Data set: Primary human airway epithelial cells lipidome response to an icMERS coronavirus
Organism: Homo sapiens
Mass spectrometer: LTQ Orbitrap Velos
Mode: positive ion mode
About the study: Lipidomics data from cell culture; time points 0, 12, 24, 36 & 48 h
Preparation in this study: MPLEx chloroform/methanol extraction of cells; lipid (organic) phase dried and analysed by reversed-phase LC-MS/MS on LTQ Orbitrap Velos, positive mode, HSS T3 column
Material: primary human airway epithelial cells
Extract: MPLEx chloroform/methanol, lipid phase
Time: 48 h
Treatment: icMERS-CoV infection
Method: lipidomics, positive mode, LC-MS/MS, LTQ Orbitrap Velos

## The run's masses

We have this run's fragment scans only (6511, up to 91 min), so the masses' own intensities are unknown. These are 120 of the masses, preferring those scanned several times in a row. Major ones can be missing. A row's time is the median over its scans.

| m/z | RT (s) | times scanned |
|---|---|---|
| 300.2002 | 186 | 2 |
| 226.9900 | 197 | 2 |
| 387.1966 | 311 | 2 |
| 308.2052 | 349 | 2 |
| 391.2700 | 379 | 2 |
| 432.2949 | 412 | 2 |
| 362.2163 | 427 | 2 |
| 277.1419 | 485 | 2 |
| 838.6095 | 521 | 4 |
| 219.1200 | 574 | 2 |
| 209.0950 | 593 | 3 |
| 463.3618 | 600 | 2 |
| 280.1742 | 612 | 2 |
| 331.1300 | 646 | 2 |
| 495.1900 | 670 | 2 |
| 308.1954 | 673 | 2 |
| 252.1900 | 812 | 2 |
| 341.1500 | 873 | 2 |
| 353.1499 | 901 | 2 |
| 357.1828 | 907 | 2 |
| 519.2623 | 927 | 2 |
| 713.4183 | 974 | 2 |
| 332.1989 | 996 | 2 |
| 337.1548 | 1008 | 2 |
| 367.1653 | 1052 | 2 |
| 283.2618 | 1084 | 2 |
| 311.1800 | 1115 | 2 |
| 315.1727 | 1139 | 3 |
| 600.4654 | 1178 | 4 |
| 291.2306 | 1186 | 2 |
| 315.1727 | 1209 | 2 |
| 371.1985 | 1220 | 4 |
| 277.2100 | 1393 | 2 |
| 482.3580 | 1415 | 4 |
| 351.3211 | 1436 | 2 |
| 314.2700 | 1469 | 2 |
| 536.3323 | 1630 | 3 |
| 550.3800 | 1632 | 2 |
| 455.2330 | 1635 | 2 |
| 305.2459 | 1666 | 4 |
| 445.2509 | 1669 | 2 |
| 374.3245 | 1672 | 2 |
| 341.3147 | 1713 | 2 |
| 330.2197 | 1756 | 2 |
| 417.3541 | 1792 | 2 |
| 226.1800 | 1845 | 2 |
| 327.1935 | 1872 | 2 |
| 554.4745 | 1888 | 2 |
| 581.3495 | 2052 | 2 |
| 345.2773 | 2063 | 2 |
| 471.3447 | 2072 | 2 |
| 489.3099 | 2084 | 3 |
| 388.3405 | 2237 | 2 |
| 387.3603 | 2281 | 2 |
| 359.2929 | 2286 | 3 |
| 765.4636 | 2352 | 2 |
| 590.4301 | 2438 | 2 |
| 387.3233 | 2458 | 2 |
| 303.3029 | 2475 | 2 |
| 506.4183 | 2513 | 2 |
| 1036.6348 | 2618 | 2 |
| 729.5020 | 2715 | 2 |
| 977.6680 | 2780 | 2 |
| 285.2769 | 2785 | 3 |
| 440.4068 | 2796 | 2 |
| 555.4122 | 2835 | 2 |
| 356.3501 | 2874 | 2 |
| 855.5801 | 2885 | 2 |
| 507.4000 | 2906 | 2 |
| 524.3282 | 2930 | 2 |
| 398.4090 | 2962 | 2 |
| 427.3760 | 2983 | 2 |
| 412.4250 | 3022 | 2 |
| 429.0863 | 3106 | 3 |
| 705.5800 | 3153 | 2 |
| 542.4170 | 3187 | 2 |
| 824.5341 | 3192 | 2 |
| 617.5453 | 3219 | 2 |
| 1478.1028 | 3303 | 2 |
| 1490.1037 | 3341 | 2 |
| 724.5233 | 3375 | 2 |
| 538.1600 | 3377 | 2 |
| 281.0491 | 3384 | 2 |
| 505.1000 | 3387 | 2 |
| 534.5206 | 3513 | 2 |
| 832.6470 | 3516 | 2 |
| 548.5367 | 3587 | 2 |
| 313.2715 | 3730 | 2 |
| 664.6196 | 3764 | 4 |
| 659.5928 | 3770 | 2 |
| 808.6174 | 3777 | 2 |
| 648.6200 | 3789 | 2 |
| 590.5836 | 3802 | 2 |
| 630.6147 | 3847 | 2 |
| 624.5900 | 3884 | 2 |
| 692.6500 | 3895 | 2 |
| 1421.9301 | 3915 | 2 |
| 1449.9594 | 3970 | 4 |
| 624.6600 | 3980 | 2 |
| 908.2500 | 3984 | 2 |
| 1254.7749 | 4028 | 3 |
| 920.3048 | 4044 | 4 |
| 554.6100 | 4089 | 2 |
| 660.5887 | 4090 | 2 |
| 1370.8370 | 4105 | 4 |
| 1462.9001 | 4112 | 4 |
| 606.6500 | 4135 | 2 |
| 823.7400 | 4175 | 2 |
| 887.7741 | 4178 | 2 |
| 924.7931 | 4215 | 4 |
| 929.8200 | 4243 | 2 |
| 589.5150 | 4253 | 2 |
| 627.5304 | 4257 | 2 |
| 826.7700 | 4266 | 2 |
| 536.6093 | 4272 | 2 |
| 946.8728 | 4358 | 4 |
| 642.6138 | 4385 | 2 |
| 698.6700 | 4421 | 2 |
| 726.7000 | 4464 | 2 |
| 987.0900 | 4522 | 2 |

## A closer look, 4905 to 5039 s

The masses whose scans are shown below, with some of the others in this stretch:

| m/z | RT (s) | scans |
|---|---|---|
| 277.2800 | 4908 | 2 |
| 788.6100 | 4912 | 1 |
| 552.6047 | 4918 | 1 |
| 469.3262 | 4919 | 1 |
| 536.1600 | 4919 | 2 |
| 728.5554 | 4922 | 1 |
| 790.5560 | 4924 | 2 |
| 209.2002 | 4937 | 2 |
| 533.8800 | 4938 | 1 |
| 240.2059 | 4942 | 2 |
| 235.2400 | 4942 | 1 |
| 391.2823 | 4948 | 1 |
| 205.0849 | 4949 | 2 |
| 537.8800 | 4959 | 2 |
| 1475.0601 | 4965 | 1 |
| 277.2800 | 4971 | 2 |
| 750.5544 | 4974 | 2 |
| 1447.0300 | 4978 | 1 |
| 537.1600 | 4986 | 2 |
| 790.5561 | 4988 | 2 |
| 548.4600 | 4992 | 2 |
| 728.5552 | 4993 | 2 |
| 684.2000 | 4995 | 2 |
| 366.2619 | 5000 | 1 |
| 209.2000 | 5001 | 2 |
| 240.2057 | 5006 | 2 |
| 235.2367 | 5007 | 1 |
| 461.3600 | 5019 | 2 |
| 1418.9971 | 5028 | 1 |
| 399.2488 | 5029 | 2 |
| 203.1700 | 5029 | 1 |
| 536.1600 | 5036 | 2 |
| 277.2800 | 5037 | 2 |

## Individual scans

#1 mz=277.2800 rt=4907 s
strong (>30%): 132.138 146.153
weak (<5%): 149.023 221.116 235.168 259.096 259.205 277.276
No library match. No confident formula.

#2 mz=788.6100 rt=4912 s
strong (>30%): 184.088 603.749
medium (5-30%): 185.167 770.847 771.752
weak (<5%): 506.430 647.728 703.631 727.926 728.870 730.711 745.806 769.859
Tentatively the lipid PC 36:1 (C44H86NO8P, [M+H]+).

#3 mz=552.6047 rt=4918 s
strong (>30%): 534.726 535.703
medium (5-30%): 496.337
Tentative composition C37H78NO+.

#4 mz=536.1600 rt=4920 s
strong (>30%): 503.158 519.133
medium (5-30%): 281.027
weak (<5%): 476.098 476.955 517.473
Reads as siloxane background ion. This scan alone may not settle the call.

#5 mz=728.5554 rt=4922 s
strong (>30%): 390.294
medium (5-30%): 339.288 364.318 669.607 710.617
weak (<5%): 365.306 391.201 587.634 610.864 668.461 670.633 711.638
Tentative composition C41H79NO7P+.

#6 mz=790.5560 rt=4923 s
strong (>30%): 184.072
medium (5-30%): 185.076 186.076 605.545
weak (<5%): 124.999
C42H81NO10P+; most likely C42H80NO10P as [M+H]+. No structure assigned.
Peak formulas, by exact mass: 184.072 C5H15NO4P+ | 605.545 C39H73O4+ (C3H8NO6P lost)

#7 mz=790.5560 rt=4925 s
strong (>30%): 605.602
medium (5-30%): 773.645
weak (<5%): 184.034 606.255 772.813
C42H81NO10P+; most likely C42H80NO10P as [M+H]+. No structure assigned. This scan alone may not settle the call.

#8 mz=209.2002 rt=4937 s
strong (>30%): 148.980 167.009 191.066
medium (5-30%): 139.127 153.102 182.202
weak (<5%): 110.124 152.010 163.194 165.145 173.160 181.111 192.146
The ion is C13H25N2+. This scan alone may not settle the call. Much of the strong signal is not assigned to this ion.

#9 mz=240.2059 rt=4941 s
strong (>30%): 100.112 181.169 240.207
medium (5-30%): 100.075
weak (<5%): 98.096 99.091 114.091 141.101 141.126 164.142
Formula C13H25N3O ([M+H]+), rings plus double bonds: 3. No structure assigned.
Peak formulas, by exact mass: 100.075 C5H10NO+ (C8H16N2 lost) | 100.112 C6H14N+ (C7H12N2O lost) | 164.142 C11H18N+ (C2H8N2O lost) | 181.169 C11H21N2+ (C2H5NO lost) | 240.207 C13H26N3O+ precursor

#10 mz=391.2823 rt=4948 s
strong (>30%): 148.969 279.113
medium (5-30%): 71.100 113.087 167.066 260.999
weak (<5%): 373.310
Tentative composition C24H39O4+. This scan alone may not settle the call. Much of the strong signal is not assigned to this ion.

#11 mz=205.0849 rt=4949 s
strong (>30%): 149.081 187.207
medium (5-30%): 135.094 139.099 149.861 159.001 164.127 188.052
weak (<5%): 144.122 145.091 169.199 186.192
Tentative composition C12H13O3+. This scan alone may not settle the call. Much of the strong signal is not assigned to this ion.

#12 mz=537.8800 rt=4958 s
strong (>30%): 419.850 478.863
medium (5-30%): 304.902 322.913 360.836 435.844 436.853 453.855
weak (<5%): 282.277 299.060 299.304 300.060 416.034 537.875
Reads as inorganic or metal-containing ion.

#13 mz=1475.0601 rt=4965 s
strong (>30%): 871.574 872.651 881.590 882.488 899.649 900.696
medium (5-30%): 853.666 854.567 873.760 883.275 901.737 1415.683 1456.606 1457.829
Tentative composition C81H154NO17P2+. Much of the strong signal is not assigned to this ion.

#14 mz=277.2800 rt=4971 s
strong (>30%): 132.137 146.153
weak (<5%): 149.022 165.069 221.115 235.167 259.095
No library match. No confident formula.

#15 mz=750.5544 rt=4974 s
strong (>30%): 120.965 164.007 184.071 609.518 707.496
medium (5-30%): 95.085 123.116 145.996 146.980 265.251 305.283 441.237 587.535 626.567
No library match. No confident formula. By mass alone: 123.116 C9H15+, 95.085 C7H11+.

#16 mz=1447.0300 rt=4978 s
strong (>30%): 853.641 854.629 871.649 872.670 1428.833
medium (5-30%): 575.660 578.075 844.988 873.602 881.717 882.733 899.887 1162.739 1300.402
Tentative composition C79H150NO17P2+. Much of the strong signal is not assigned to this ion.

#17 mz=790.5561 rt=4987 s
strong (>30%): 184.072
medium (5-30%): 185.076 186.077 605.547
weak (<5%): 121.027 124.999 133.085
C42H81NO10P+; most likely C42H80NO10P as [M+H]+. No structure assigned. Class: Glycerophospholipids.
Peak formulas, by exact mass: 184.072 C5H15NO4P+ | 605.547 C39H73O4+ (C3H8NO6P lost)

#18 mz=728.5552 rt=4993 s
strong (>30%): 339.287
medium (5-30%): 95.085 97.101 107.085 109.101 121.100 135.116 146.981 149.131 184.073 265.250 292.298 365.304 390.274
C41H79NO7P+; most likely C41H78NO7P as [M+H]+. No structure assigned.
Peak formulas, by exact mass: 95.085 C7H11+ | 97.101 C7H13+ | 107.085 C8H11+ | 109.101 C8H13+ | 121.100 C9H13+ | 135.116 C10H15+ | 149.131 C11H17+ | 184.073 C5H15NO4P+ | 265.250 C18H33O+ | 292.298 C20H38N+ | 339.287 C21H39O3+ | 365.304 C23H41O3+ | 390.274 C20H41NO4P+

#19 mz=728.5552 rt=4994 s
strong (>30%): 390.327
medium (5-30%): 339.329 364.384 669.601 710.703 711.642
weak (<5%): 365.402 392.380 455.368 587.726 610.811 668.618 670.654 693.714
C41H79NO7P+; most likely C41H78NO7P as [M+H]+. No structure assigned. This scan alone may not settle the call.

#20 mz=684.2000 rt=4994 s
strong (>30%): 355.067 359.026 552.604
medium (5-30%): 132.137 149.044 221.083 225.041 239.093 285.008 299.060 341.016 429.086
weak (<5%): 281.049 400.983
Reads as siloxane background ion.

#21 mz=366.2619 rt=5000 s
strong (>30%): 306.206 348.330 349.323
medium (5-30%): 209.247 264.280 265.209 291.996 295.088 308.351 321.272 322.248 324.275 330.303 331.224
Tentative composition C21H36NO4+. Much of the strong signal is not assigned to this ion.

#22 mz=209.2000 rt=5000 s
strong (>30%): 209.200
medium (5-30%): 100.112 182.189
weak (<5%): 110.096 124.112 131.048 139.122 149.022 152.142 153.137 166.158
C13H25N2+; most likely C13H24N2 as [M+H]+. No structure assigned.
Peak formulas, by exact mass: 100.112 C6H14N+ (C7H11N lost) | 110.096 C7H12N+ (C6H13N lost) | 124.112 C8H14N+ (C5H11N lost) | 139.122 C8H15N2+ (C5H10 lost) | 152.142 C10H18N+ (C3H7N lost) | 153.137 C9H17N2+ (C4H8 lost) | 166.158 C11H20N+ (C2H5N lost) | 182.189 C12H24N+ (HCN lost) | 209.200 C13H25N2+ precursor

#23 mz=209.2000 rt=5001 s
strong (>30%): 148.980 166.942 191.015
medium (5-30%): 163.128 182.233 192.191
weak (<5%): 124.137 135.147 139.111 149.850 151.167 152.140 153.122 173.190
The ion is C13H25N2+. This scan alone may not settle the call. Much of the strong signal is not assigned to this ion.

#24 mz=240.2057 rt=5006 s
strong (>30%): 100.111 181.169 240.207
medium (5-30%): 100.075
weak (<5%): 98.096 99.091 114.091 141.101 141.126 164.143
Level 4: C13H25N3O | [M+H]+.
Peak formulas, by exact mass: 100.075 C5H10NO+ (C8H16N2 lost) | 100.111 C6H14N+ (C7H12N2O lost) | 181.169 C11H21N2+ (C2H5NO lost) | 240.207 C13H26N3O+ precursor

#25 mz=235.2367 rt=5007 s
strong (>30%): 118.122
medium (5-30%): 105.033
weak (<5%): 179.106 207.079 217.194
The ion is C12H31N2O2+.
Peak formulas, by exact mass: 118.122 C6H16NO+ (C6H15NO lost)

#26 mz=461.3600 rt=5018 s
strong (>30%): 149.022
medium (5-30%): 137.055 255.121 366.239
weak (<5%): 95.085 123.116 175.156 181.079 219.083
C29H49O4+; most likely C29H48O4 as [M+H]+. No structure assigned.
Peak formulas, by exact mass: 95.085 C7H11+ | 123.116 C9H15+ | 149.022 C8H5O3+
Candidates for C29H48O4 [M+H]+, with the chance of each: 1-O-decyl 2-O-undecyl benzene-1,2-dicarboxylate, CCCCCCCCCCCOC(=O)c1ccccc1C(=O)OCCCCCCCCCC: 11% | 2-henicosoxycarbonylbenzoic acid, CCCCCCCCCCCCCCCCCCCCCOC(=O)c1ccccc1C(=O)O: 3% | none of these: 86%

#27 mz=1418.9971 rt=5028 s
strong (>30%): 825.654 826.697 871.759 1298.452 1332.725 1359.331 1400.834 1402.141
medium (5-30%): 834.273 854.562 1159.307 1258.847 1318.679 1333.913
Tentative composition C77H146NO17P2+. Much of the strong signal is not assigned to this ion.

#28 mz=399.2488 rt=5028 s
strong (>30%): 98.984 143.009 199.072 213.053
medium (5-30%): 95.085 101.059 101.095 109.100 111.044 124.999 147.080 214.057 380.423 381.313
The ion is C18H40O7P+.
Peak formulas, by exact mass: 95.085 C7H11+ | 98.984 H4O4P+ | 101.059 C5H9O2+ | 101.095 C6H13O+ | 109.100 C8H13+ | 111.044 C6H7O2+ | 124.999 C2H6O4P+ | 143.009 C2H8O5P+ | 147.080 C10H11O+ | 199.072 C6H16O5P+

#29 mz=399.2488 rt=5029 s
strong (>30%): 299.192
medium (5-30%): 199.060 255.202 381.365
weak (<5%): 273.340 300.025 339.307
The ion is C18H40O7P+. This scan alone may not settle the call. Much of the strong signal is not assigned to this ion.

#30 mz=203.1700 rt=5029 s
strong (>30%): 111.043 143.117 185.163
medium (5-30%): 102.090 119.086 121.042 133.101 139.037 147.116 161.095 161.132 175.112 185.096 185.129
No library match. No confident formula.

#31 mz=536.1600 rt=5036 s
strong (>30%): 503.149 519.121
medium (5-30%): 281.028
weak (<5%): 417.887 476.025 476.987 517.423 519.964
Reads as siloxane background ion. This scan alone may not settle the call.

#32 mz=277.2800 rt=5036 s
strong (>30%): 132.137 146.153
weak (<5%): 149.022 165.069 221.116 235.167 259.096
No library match. No confident formula.

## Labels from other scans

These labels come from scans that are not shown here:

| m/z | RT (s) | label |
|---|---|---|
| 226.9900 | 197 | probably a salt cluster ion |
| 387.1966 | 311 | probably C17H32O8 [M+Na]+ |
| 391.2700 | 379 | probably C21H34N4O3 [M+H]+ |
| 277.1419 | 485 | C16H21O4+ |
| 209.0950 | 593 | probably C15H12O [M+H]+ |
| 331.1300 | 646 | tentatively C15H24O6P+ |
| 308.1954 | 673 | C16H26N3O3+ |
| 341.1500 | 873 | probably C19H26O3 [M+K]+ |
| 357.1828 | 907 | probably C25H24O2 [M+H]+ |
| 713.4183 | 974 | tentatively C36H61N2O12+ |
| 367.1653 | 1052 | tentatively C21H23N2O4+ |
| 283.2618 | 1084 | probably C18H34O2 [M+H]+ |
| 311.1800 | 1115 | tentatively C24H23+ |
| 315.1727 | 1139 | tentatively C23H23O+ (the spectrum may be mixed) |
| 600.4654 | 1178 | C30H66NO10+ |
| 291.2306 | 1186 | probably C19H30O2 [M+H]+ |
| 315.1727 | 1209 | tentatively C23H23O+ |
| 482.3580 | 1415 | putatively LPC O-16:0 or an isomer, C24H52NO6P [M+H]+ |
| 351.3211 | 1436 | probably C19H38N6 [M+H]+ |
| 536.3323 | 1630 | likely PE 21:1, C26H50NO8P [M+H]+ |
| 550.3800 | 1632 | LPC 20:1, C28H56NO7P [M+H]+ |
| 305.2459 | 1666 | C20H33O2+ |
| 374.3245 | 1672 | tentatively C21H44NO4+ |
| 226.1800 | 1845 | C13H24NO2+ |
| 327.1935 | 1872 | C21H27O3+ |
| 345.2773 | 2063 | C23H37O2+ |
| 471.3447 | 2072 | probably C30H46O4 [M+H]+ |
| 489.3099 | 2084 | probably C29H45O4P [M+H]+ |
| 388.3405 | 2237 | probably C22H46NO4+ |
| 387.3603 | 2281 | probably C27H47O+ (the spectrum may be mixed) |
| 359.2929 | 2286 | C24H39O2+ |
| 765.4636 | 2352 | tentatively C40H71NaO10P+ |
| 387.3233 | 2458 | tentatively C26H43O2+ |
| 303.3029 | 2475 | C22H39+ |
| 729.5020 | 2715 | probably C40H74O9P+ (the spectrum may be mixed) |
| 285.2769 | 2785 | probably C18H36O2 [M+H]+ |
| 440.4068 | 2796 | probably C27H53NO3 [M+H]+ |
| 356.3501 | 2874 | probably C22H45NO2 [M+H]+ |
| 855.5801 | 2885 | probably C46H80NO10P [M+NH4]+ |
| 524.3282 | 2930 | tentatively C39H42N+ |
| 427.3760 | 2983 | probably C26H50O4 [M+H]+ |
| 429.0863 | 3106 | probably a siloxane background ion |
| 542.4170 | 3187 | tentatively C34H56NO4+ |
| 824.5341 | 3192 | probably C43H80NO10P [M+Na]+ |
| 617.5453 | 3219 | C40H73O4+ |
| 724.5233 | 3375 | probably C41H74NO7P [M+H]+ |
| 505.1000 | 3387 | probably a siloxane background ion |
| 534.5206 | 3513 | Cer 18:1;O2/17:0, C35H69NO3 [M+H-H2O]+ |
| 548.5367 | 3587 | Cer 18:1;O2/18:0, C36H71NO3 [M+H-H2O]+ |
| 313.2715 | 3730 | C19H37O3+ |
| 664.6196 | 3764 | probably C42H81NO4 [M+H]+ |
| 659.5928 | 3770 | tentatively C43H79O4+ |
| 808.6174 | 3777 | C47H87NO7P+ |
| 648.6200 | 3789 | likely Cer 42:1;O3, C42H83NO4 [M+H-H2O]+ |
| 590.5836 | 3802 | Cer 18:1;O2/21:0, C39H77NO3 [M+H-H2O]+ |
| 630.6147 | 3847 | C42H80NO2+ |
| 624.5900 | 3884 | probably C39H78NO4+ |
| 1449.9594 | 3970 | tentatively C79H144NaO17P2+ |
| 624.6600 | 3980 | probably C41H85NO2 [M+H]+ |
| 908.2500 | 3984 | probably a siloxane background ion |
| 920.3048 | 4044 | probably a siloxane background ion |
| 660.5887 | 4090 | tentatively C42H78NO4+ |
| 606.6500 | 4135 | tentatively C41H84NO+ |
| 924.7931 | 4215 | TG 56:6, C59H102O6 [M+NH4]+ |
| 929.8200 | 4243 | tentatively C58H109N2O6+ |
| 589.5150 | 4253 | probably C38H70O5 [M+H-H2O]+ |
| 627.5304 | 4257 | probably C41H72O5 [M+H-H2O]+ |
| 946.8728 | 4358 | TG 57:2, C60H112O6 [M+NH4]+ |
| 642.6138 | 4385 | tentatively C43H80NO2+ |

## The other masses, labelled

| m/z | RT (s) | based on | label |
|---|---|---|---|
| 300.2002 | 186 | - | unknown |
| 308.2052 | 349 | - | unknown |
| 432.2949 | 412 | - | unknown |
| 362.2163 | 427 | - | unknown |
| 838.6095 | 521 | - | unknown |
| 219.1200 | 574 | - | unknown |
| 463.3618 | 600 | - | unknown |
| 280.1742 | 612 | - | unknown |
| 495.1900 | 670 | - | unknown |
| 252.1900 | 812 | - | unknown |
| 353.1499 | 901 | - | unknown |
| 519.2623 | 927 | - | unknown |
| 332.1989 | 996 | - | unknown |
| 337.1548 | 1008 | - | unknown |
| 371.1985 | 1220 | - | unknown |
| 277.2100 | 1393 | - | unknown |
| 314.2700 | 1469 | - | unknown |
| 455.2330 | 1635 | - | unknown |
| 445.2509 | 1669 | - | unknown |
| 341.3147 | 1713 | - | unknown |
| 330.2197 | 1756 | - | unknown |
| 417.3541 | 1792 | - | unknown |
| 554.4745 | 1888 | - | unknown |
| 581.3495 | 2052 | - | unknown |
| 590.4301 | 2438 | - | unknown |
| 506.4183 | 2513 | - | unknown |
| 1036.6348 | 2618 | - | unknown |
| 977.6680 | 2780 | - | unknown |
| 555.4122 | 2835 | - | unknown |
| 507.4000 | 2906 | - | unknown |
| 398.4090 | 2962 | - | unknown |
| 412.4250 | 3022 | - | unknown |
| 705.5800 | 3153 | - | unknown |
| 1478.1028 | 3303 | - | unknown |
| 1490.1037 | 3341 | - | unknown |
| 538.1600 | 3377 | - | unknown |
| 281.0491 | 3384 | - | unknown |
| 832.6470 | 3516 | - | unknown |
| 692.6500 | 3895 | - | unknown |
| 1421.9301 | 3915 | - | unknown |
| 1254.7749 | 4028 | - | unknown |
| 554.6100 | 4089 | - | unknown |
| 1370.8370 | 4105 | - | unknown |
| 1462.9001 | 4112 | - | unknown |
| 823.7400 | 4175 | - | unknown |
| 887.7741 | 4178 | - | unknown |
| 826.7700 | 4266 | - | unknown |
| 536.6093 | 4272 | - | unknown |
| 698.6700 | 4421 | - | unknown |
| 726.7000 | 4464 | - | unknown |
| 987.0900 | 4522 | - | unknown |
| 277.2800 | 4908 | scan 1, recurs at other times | unknown (perhaps background, or a peak's tail) |
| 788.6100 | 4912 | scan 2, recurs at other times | tentatively PC 36:1, C44H86NO8P [M+H]+ (perhaps background, or a peak's tail) |
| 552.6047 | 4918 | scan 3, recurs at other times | tentatively C37H78NO+ (perhaps background, or a peak's tail) |
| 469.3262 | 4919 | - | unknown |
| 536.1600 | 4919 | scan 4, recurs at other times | probably a siloxane background ion (perhaps background, or a peak's tail) |
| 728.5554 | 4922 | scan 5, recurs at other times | tentatively C41H79NO7P+ (perhaps background, or a peak's tail) |
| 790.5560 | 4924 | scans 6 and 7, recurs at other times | probably C42H80NO10P [M+H]+ (perhaps background, or a peak's tail) |
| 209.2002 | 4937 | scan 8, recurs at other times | probably C13H25N2+ (the spectrum may be mixed) (perhaps background, or a peak's tail) |
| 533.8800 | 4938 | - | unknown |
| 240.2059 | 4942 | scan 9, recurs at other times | probably C13H25N3O [M+H]+ (perhaps background, or a peak's tail) |
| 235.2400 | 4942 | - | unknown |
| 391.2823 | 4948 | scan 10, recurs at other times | tentatively C24H39O4+ (the spectrum may be mixed) (perhaps background, or a peak's tail) |
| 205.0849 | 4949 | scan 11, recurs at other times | tentatively C12H13O3+ (the spectrum may be mixed) (perhaps background, or a peak's tail) |
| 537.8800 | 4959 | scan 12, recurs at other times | probably an inorganic or metal-containing ion (perhaps background, or a peak's tail) |
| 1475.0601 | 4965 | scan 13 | tentatively C81H154NO17P2+ (the spectrum may be mixed) |
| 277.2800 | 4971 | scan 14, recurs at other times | unknown (perhaps background, or a peak's tail) |
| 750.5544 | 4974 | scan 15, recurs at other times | unknown (perhaps background, or a peak's tail) |
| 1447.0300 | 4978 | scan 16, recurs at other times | tentatively C79H150NO17P2+ (the spectrum may be mixed) (perhaps background, or a peak's tail) |
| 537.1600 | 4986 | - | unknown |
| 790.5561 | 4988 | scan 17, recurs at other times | probably C42H80NO10P [M+H]+ (perhaps background, or a peak's tail) |
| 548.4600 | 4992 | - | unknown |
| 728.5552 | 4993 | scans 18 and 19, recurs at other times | probably C41H78NO7P [M+H]+ (perhaps background, or a peak's tail) |
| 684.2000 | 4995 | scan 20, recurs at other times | probably a siloxane background ion (perhaps background, or a peak's tail) |
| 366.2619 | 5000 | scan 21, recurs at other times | tentatively C21H36NO4+ (the spectrum may be mixed) (perhaps background, or a peak's tail) |
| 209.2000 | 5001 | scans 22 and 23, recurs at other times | probably C13H24N2 [M+H]+ (perhaps background, or a peak's tail) |
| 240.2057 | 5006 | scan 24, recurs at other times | probably C13H25N3O [M+H]+ (perhaps background, or a peak's tail) |
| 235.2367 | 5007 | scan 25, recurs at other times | C12H31N2O2+ (perhaps background, or a peak's tail) |
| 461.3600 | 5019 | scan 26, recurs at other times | probably C29H48O4 [M+H]+ (perhaps background, or a peak's tail) |
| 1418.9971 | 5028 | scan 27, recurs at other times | tentatively C77H146NO17P2+ (the spectrum may be mixed) (perhaps background, or a peak's tail) |
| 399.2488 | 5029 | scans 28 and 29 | C18H40O7P+ |
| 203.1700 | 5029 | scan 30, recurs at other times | unknown (perhaps background, or a peak's tail) |
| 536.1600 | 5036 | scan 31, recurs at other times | probably a siloxane background ion (perhaps background, or a peak's tail) |
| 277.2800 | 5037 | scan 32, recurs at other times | unknown (perhaps background, or a peak's tail) |